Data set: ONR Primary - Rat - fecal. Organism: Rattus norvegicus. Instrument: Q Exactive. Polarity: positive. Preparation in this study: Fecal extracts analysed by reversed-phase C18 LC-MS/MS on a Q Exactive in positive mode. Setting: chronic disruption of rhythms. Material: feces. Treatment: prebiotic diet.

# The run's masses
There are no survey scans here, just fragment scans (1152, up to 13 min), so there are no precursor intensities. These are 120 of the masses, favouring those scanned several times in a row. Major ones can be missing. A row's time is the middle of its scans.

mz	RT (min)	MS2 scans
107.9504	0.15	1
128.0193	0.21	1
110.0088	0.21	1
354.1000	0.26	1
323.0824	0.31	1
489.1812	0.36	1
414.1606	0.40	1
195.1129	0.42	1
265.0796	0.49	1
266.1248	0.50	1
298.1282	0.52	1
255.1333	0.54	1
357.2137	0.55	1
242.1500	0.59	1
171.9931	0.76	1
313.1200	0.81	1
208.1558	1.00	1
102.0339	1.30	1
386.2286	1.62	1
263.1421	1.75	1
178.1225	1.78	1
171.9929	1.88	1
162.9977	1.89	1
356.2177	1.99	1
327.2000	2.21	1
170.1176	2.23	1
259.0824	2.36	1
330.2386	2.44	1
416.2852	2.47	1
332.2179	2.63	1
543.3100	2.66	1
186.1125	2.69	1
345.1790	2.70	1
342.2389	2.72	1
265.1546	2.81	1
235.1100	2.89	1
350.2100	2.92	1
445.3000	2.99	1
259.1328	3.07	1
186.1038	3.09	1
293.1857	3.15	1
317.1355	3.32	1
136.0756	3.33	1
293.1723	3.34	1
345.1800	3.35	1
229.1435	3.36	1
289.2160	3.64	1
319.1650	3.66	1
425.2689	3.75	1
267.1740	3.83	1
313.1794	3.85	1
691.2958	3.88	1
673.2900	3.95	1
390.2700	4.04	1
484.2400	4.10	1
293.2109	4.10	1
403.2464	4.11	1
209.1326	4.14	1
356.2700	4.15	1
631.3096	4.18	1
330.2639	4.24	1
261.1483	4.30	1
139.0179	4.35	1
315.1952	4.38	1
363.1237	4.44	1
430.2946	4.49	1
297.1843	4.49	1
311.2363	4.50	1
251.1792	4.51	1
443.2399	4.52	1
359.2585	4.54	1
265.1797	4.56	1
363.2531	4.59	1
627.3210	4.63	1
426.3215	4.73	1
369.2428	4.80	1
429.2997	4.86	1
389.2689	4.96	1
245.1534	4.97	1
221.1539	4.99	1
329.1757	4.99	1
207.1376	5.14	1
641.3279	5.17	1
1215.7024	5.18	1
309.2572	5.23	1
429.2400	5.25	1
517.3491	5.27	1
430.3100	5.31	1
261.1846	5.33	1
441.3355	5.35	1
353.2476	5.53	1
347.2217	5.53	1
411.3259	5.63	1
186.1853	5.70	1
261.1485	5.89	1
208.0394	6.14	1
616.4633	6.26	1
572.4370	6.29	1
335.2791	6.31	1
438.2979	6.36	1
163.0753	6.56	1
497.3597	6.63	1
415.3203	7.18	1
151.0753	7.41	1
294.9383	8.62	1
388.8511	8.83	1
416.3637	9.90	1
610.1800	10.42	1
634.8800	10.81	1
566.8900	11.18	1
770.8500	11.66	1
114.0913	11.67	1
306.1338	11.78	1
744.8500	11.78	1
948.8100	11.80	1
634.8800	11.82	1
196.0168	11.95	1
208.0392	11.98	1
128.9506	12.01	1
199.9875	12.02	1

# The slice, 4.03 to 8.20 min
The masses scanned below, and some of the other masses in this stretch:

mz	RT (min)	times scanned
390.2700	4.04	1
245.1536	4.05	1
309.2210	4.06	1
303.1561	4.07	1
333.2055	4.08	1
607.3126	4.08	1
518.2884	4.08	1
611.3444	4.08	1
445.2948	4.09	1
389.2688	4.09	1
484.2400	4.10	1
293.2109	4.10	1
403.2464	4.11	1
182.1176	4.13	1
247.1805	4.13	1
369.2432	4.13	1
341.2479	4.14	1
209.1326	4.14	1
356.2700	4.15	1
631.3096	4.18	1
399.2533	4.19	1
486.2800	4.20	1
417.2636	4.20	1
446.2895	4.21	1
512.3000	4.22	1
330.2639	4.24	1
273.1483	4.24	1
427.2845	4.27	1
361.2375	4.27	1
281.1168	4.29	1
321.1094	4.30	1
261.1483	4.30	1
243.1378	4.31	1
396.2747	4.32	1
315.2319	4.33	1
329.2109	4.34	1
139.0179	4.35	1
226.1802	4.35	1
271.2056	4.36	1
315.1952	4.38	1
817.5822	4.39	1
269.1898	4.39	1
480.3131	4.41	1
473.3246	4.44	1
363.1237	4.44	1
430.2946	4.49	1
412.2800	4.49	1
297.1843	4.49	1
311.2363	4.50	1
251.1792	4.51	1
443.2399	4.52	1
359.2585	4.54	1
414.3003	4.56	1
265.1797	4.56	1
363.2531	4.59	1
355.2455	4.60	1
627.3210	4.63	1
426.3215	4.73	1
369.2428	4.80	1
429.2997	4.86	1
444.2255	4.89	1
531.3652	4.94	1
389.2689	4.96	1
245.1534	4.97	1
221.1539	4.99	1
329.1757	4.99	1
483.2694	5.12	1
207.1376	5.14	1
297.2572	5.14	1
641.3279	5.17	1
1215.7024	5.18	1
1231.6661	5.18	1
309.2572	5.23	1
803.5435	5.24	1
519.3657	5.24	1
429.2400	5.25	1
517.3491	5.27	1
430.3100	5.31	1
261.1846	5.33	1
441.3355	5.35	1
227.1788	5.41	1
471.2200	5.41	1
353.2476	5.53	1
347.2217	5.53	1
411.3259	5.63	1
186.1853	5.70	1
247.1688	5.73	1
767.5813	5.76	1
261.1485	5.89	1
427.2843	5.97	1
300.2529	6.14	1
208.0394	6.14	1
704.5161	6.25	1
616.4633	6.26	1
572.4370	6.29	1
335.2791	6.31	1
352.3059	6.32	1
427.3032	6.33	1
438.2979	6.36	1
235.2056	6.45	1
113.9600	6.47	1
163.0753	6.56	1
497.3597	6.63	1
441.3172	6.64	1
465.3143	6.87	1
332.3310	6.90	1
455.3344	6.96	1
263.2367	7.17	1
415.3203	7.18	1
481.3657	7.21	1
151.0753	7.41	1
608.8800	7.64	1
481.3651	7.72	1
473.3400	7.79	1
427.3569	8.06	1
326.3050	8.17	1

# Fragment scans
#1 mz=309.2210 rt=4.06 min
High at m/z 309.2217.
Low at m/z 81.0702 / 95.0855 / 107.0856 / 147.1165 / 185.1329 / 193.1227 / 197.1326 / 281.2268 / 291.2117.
Precursor loses H2O to 291.2117, CO to 281.2268. Ion formula probably C22H29O+. (p = 0.84).
Ranked candidates for C22H28O [M+H]+: C#CCC12CCCC=C1CC(C)C1C2=CCC2(C)C(=O)CCC12 (0.13) | C=C1CCC2C3C=C(C)C4=CC(=C=O)CCC4(C)C3CCC12C (0.03) | not listed (0.84)

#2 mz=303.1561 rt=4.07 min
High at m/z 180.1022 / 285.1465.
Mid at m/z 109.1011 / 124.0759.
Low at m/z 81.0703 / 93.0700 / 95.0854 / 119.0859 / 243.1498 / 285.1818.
Precursor loses H2O to 285.1465. Low-mass fragments fit 124.0759 C7H10NO+, 119.0859 C9H11+, 109.1011 C8H13+, 93.0700 C7H9+, 81.0703 C6H9+.

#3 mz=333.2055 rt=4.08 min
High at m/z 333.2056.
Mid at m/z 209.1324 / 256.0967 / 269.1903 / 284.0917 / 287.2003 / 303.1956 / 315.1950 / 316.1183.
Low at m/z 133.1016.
Precursor loses H2O to 315.1950, CH2O to 303.1956, CH2O2 to 287.2003, CH2O2 + H2O to 269.1903. Fragment formulas: 315.1950 C20H27O3+, 303.1956 C19H27O3+, 287.2003 C19H27O2+, 269.1903 C19H25O+, 133.1016 C10H13+. Ion C20H29O4+, likely [M+H]+ of C20H28O4; structure open. (p = 0.76).
Ranked candidates for C20H28O4 [M+H]+: C=C1CC23CCC1CC2C1(C)CCCC2(CO)C(=O)OC(C21)C3O (0.23) | 7beta,18-Dihydroxykaurenolide, C=C1CC23CC1CCC2C1(C)CCCC2(CO)C(=O)OC(C21)C3O (0.18) | C=C1CC23CCC1CC2C1(C)CCC(O)C2(C)C(=O)OC(C3O)C12 (0.07) | not listed (0.52)

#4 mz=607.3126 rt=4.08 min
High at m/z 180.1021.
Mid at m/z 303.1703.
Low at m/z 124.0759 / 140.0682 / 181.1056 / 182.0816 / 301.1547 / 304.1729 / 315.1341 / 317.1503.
Assigned ions: 303.1703 C17H23N2O3+, 180.1021 C10H14NO2+, 124.0759 C7H10NO+. Ion formula probably C33H43N4O7+. (p = 0.82) Likely class: Tetrapyrroles and derivatives.

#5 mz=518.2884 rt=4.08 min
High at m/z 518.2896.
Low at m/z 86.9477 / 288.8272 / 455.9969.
Ion formula probably C27H45NNaO5S+. This scan alone may not settle the call.

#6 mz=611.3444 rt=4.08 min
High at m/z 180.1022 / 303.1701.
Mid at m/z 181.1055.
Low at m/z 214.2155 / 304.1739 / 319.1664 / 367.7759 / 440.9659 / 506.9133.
Ion C33H47N4O7+, likely [M+H]+ of C33H46N4O7; structure open. (p = 0.83) Likely class: Tetrapyrroles and derivatives.

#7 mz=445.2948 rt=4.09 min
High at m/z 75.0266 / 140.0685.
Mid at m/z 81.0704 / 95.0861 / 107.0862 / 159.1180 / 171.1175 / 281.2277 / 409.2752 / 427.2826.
Precursor loses 2 H2O to 409.2752. Ion formula C27H41O5+; adduct and structure open.

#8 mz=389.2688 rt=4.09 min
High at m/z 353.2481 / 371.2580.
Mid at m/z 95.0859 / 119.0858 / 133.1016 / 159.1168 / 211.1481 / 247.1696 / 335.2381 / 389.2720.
Precursor loses H2O to 371.2580, 2 H2O to 353.2481, 3 H2O to 335.2381. Ion C24H37O4+, likely [M+H-2H2O]+ of C24H40O6; structure open. (p = 0.81). Likely class: Steroids and steroid derivatives.
Ranked candidates: 3beta,7alpha,12alpha-Trihydroxychol-5-en-24-oic Acid, CC(CCC(=O)O)C1CCC2C3C(O)C=C4CC(O)CCC4(C)C3CC(O)C12C as [M+H-H2O]+ (0.11) | CC(CCC(=O)O)C1CCC2C3C(O)C(O)C4CC(O)CCC4(C)C3CC(O)C12C as [M+H-2H2O]+ (0.05) | CC(CCC(=O)O)C1CCC2C3C(=O)C(O)C4CC(O)CCC4(C)C3CCC12C as [M+H-H2O]+ (0.04) | not listed (0.80)

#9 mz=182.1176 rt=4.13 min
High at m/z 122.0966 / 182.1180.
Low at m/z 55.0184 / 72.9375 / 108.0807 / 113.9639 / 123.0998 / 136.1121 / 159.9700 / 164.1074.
Assigned ions: 164.1074 C10H14NO+, 122.0966 C8H12N+. Ion formula C10H16NO2+; adduct and structure open. (p = 1.00)

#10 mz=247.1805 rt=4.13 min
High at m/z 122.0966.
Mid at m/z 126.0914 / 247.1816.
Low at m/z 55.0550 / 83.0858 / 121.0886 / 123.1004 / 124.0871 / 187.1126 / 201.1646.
Ion formula C15H23N2O+; adduct and structure open. (p = 0.98)

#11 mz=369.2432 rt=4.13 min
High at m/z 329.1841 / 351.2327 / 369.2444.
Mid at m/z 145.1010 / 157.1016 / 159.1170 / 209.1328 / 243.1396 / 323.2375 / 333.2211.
Fragments: 351.2327 C24H31O2+, 157.1016 C12H13+. Ion formula C24H33O3+; adduct and structure open. (p = 1.00) Likely class: Steroids and steroid derivatives.

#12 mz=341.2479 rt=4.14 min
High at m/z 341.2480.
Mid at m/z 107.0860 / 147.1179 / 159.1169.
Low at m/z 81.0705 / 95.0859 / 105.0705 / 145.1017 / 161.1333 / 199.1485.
Ion formula C23H33O2+; adduct and structure open. (p = 1.00) Likely class: Steroids and steroid derivatives.

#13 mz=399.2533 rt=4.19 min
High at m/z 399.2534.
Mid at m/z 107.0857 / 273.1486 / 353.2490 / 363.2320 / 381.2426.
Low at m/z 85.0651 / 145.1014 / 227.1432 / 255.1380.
Ion formula C25H35O4+; adduct and structure open. (p = 1.00) Likely class: Prenol lipids.

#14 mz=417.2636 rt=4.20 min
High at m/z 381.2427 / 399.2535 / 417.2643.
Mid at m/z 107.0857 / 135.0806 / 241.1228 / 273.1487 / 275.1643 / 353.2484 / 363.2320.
Peaks explained: 399.2535 C25H35O4+, 381.2427 C25H33O3+, 363.2320 C25H31O2+, 107.0857 C8H11+. Ion formula C25H37O5+; adduct and structure open. (p = 1.00)

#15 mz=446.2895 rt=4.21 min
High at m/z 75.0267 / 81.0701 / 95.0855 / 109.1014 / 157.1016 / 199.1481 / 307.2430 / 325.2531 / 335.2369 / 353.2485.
Assigned ions: 335.2369 C24H31O+, 325.2531 C23H33O+, 307.2430 C23H31+, 95.0855 C7H11+. Ion formula C26H40NO5+; adduct and structure open. (p = 0.99)

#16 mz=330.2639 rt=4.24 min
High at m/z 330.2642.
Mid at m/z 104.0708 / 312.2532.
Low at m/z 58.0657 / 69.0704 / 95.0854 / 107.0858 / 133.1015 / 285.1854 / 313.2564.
Ion formula C18H36NO4+; adduct and structure open. (p = 1.00).
Ranked candidates for C18H35NO4 [M+H]+: C[N+](C)(CCCCCCCCCCCCCC(=O)O)CC(=O)[O-] (in silico) (0.12) | not listed (0.88)

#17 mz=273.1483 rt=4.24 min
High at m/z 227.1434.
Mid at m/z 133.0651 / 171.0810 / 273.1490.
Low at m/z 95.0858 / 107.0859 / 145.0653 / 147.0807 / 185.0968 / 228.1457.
Ion formula C17H21O3+; adduct and structure open. (p = 1.00)

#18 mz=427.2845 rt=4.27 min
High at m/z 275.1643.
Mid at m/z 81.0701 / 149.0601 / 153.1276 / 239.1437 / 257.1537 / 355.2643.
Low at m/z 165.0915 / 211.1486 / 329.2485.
Ion formula probably C27H39O4+. (p = 0.87)

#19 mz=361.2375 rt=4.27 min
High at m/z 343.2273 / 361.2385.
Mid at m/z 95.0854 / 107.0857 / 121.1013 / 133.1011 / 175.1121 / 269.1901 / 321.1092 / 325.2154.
Peaks explained: 343.2273 C22H31O3+, 175.1121 C12H15O+, 121.1013 C9H13+. Ion formula C22H33O4+; adduct and structure open. (p = 0.99) Likely class: Steroids and steroid derivatives.

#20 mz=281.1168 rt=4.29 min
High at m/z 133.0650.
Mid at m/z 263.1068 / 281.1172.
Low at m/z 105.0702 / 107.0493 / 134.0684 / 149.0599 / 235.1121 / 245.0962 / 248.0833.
Ion formula C18H17O3+; adduct and structure open. (p = 0.98) Likely class: Furanoid lignans.

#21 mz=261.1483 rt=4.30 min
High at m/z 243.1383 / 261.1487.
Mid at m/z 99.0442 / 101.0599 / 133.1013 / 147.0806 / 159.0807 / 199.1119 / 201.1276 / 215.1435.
Fragment formulas: 243.1383 C16H19O2+, 215.1435 C15H19O+, 199.1119 C14H15O+, 147.0806 C10H11O+, 133.1013 C10H13+, 99.0442 C5H7O2+. Ion C16H21O3+, likely [M+H]+ of C16H20O3; structure open. (p = 0.81).
Ranked candidates: CC(O)C=CC1C=CC(=O)C1=CCCCCCC(=O)O as [M+H-H2O]+ (0.05) | CC=CCC1C=CC(=O)C1=CCC1CCCC(=O)O1 as [M+H]+ (0.05) | not listed (0.90)

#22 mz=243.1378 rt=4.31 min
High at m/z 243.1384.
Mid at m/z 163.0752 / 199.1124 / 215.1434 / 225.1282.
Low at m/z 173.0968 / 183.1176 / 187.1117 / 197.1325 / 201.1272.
Elutes with scan 21, and together they fit one molecule, C16H20O3, as [M+H]+ there and [M+H-H2O]+ here. The ion is then C16H19O2+.

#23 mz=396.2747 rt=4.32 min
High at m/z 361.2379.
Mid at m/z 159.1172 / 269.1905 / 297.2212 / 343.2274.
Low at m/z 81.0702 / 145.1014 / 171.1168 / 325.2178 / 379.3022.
Ion C22H38NO5+, likely [M+NH4]+ of C22H34O5; structure open. (p = 0.96) Likely class: Steroids and steroid derivatives.

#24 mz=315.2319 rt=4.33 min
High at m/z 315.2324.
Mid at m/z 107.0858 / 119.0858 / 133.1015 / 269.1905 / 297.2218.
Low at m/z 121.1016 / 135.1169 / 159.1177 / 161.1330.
Ion formula C21H31O2+; adduct and structure open. (p = 1.00) Likely class: Steroids and steroid derivatives.

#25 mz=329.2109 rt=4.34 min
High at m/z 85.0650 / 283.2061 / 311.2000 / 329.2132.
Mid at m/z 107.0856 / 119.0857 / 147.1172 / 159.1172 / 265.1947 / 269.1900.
Ion formula C21H29O3+; adduct and structure open. (p = 1.00)

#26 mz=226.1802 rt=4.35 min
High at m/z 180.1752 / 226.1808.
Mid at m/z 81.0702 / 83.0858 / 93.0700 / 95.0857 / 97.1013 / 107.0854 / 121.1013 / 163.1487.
Assigned ions: 180.1752 C12H22N+, 163.1487 C12H19+, 95.0857 C7H11+, 81.0702 C6H9+. Ion formula C13H24NO2+; adduct and structure open. (p = 1.00)

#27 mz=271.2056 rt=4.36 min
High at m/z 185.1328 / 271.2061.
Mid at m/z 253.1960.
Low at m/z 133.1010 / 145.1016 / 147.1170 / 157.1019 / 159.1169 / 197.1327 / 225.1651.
Ion formula C19H27O+; adduct and structure open. (p = 1.00)

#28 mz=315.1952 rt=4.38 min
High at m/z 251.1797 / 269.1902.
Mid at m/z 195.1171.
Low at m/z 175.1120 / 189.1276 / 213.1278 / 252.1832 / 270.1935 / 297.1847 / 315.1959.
Fragments: 297.1847 C20H25O2+, 269.1902 C19H25O+, 251.1797 C19H23+, 213.1278 C15H17O+, 195.1171 C15H15+, 175.1120 C12H15O+. Ion formula C20H27O3+; adduct and structure open. (p = 1.00)

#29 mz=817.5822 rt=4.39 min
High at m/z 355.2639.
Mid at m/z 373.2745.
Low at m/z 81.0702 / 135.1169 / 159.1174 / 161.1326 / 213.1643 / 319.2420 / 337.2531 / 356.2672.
Ion formula C48H81O10+; adduct and structure open. (p = 1.00) Likely class: Steroids and steroid derivatives.

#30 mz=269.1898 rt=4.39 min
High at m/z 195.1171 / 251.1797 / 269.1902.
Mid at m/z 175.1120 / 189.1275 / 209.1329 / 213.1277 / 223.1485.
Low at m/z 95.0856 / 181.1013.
Ion formula C19H25O+; adduct and structure open. (p = 1.00)

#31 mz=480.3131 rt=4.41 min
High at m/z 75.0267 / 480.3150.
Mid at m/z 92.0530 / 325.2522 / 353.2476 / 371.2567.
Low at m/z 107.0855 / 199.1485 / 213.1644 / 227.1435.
Peaks explained: 353.2476 C24H33O2+, 227.1435 C16H19O+, 213.1644 C16H21+, 107.0855 C8H11+, 92.0530 C3H10NS+, 75.0267 C3H7S+. Level 3: related to the [M+H]+ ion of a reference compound, CSCCNC1CCC2(C)C(C1)CC(O)C1C2CC(O)C2(C)C(C(C)CCC(=O)O)CCC12, with -H2 (-2.0157 Da). Likely C27H45NO4S, observed as [M+H]+. Probably two fewer hydrogens (one more ring or double bond); the site is not known. The formula is firmer than the structure.

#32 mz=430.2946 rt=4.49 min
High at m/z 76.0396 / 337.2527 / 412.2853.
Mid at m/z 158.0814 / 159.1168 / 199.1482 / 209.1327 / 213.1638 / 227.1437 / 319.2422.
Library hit: glycocholic acid; C26H43NO6; [M+H-2H2O]+; CC(CCC(=O)NCC(=O)O)C1CCC2C3C(O)CC4CC(O)CCC4(C)C3CC(O)C12C. (Steroids and steroid derivatives)

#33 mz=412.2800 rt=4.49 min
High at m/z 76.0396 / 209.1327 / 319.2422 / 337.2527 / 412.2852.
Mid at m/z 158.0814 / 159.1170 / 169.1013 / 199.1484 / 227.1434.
Low-mass fragments fit 169.1013 C13H13+, 159.1170 C12H15+, 158.0814 C7H12NO3+, 76.0396 C2H6NO2+.

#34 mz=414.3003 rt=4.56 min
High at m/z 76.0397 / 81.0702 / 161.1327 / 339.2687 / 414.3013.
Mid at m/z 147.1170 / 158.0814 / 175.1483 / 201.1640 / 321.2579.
Assigned product ions: 339.2687 C24H35O+, 81.0702 C6H9+, 76.0397 C2H6NO2+. Ion formula C26H40NO3+; adduct and structure open. (p = 1.00) Likely class: Steroids and steroid derivatives.

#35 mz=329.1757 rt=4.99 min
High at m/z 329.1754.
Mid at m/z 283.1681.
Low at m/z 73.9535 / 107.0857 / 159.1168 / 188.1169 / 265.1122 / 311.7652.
Ion formula C20H25O4+; adduct and structure open. This scan alone may not settle the call.

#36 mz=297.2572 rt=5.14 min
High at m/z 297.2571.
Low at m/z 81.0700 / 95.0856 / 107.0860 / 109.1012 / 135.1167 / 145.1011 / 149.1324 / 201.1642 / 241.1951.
Ion formula C22H33+; adduct and structure open. (p = 0.94)

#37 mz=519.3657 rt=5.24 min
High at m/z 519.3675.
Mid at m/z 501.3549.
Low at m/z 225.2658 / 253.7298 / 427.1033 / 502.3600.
Ion formula C29H52NaO6+; adduct and structure open. (p = 0.90)

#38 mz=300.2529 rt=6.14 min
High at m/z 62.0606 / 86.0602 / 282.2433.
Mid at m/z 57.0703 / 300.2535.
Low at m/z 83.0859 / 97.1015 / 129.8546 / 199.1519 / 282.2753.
Assigned product ions: 282.2433 C17H32NO2+, 97.1015 C7H13+, 86.0602 C4H8NO+, 83.0859 C6H11+, 62.0606 C2H8NO+, 57.0703 C4H9+. Ion C17H34NO3+, likely [M+H]+ of C17H33NO3; structure open. (p = 0.85).
Ranked candidates for C17H33NO3 [M+H]+: CCCCCCCCCCCCC(=O)CC(=O)NCCO (in silico) (0.06) | 2-[methyl(tetradecanoyl)amino]acetic acid, CCCCCCCCCCCCCC(=O)N(C)CC(=O)O (0.03) | CCCCC(=O)CCCCCCCCCC(=O)NCCO (in silico) (0.03) | not listed (0.88)

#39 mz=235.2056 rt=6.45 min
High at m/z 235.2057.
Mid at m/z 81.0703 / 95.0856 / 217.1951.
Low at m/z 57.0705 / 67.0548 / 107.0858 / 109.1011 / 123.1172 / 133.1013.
Fragment formulas: 217.1951 C16H25+, 95.0856 C7H11+, 81.0703 C6H9+. Ion formula C16H27O+; adduct and structure open. (p = 0.98)

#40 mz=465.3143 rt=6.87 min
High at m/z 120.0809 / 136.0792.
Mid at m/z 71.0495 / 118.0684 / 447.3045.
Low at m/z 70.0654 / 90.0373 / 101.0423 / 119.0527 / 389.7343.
Peaks explained: 136.0792 C5H14NOS+, 120.0809 C8H10N+, 118.0684 C5H12NS+. Ion C26H45N2O3S+, likely [M+H]+ of C26H44N2O3S; structure open. (p = 0.81). Likely class: Carboxylic acids and derivatives.
Ranked candidates for C26H44N2O3S [M+H]+: CCCCCCCCCCCC(=O)NC(Cc1ccccc1)C(=O)NC(CO)CCSC (in silico) (0.17) | not listed (0.83)

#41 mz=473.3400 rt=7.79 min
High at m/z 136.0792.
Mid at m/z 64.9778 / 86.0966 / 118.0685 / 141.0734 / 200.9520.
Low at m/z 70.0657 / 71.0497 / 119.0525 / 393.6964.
Low-mass fragments fit 86.0966 C5H12N+, 71.0497 C4H7O+.

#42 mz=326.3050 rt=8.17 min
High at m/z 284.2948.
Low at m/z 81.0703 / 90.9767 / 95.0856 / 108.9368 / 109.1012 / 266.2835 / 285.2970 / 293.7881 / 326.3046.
Ion formula C20H40NO2+; adduct and structure open. (p = 0.99)

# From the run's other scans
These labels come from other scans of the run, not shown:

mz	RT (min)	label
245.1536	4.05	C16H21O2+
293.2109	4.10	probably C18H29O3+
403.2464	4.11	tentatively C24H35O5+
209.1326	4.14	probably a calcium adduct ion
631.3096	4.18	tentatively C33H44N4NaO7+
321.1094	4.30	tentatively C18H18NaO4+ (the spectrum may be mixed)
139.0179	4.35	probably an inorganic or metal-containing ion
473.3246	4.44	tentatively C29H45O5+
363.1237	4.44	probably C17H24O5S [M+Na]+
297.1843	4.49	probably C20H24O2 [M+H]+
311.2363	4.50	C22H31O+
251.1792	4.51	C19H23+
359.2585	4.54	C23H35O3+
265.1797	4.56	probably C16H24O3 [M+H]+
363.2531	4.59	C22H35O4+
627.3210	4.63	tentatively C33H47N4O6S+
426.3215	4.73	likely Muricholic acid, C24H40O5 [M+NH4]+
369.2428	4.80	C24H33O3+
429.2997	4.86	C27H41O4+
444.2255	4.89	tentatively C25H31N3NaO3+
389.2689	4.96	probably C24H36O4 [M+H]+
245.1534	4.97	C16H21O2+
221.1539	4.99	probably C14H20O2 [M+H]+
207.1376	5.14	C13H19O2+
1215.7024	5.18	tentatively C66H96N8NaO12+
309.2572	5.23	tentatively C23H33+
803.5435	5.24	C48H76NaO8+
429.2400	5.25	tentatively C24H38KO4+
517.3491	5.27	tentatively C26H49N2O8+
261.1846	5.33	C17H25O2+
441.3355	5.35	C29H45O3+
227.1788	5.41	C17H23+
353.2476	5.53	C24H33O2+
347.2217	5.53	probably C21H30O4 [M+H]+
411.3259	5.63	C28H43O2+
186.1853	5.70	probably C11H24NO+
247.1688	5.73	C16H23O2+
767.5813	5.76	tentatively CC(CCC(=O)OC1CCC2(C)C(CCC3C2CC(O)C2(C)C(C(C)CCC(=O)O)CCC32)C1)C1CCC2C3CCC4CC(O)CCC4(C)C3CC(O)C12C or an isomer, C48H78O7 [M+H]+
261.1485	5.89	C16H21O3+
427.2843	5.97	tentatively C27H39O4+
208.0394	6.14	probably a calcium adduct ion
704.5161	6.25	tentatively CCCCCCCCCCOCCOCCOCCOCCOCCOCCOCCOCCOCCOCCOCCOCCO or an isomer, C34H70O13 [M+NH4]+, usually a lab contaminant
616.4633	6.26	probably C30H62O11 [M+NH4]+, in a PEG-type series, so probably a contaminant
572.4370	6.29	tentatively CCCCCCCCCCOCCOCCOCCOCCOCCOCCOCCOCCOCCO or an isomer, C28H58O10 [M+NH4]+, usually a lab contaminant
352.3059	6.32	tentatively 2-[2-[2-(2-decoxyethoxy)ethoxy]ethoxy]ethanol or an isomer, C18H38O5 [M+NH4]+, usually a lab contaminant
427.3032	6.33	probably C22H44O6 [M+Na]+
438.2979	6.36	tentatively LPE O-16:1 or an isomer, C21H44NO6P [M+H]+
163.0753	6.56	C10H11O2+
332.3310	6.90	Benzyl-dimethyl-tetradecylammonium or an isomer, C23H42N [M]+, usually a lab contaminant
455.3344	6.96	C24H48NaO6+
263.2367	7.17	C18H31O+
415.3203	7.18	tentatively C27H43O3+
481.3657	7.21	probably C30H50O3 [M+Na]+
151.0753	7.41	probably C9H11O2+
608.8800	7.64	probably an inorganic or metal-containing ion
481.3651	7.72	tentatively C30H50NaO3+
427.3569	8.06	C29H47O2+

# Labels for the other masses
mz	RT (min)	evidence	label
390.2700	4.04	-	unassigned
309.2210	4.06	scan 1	tentatively C22H29O+
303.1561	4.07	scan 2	unassigned
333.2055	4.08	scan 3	probably C20H28O4 [M+H]+
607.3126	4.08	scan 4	tentatively C33H43N4O7+
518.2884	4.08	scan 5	tentatively C27H45NNaO5S+
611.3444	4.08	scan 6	probably C33H46N4O7 [M+H]+
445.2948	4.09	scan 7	probably C27H41O5+
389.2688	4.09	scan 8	probably C24H40O6 [M+H-2H2O]+
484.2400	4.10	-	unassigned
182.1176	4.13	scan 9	C10H16NO2+
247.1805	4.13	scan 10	C15H23N2O+
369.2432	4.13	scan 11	C24H33O3+
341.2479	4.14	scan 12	C23H33O2+
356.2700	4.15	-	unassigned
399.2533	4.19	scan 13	C25H35O4+
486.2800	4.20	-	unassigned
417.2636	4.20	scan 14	C25H37O5+
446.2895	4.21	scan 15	C26H40NO5+
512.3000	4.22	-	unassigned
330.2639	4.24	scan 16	C18H36NO4+
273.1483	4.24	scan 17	C17H21O3+
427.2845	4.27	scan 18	tentatively C27H39O4+
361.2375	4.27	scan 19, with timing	probably [M+H-H2O]+ of the molecule that gives 396.2747 (C22H34O5)
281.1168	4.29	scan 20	C18H17O3+
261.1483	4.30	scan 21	probably C16H20O3 [M+H]+
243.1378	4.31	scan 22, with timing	probably [M+H-H2O]+ of the molecule that gives 261.1483 (C16H20O3)
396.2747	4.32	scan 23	probably C22H34O5 [M+NH4]+
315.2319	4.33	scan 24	C21H31O2+
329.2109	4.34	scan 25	C21H29O3+
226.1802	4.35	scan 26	C13H24NO2+
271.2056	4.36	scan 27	C19H27O+
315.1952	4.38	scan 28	C20H27O3+
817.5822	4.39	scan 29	C48H81O10+
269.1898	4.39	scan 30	C19H25O+
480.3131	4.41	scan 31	probably C27H45NO4S [M+H]+
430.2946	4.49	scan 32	putatively glycocholic acid, C26H43NO6 [M+H-2H2O]+
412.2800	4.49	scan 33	unassigned
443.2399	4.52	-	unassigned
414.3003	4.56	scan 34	C26H40NO3+
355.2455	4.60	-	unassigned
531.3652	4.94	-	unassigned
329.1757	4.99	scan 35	probably C20H25O4+
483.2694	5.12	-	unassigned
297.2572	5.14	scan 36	C22H33+
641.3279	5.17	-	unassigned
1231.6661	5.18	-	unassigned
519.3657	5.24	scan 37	C29H52NaO6+
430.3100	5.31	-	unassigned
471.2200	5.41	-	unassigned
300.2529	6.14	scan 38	probably C17H33NO3 [M+H]+
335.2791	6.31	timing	probably [M+H]+ of the molecule that gives 352.3059 (C18H38O5), usually a lab contaminant
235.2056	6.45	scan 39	C16H27O+
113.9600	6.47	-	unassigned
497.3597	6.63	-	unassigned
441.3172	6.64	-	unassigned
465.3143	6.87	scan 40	probably C26H44N2O3S [M+H]+
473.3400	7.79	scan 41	unassigned
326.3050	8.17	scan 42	C20H40NO2+

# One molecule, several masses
- At 4.30 min, 2 masses probably come from one molecule, C16H20O3: 261.1483 [M+H]+ and 243.1378 [M+H-H2O]+.
- At 4.32 min, 2 masses probably come from one molecule, C22H34O5: 396.2747 [M+NH4]+ and 361.2375 [M+H-H2O]+.
- At 6.32 min, 2 masses probably come from one molecule, tentatively 2-[2-[2-(2-decoxyethoxy)ethoxy]ethoxy]ethanol or an isomer (C18H38O5), usually a lab contaminant: 352.3059 [M+NH4]+ and 335.2791 [M+H]+.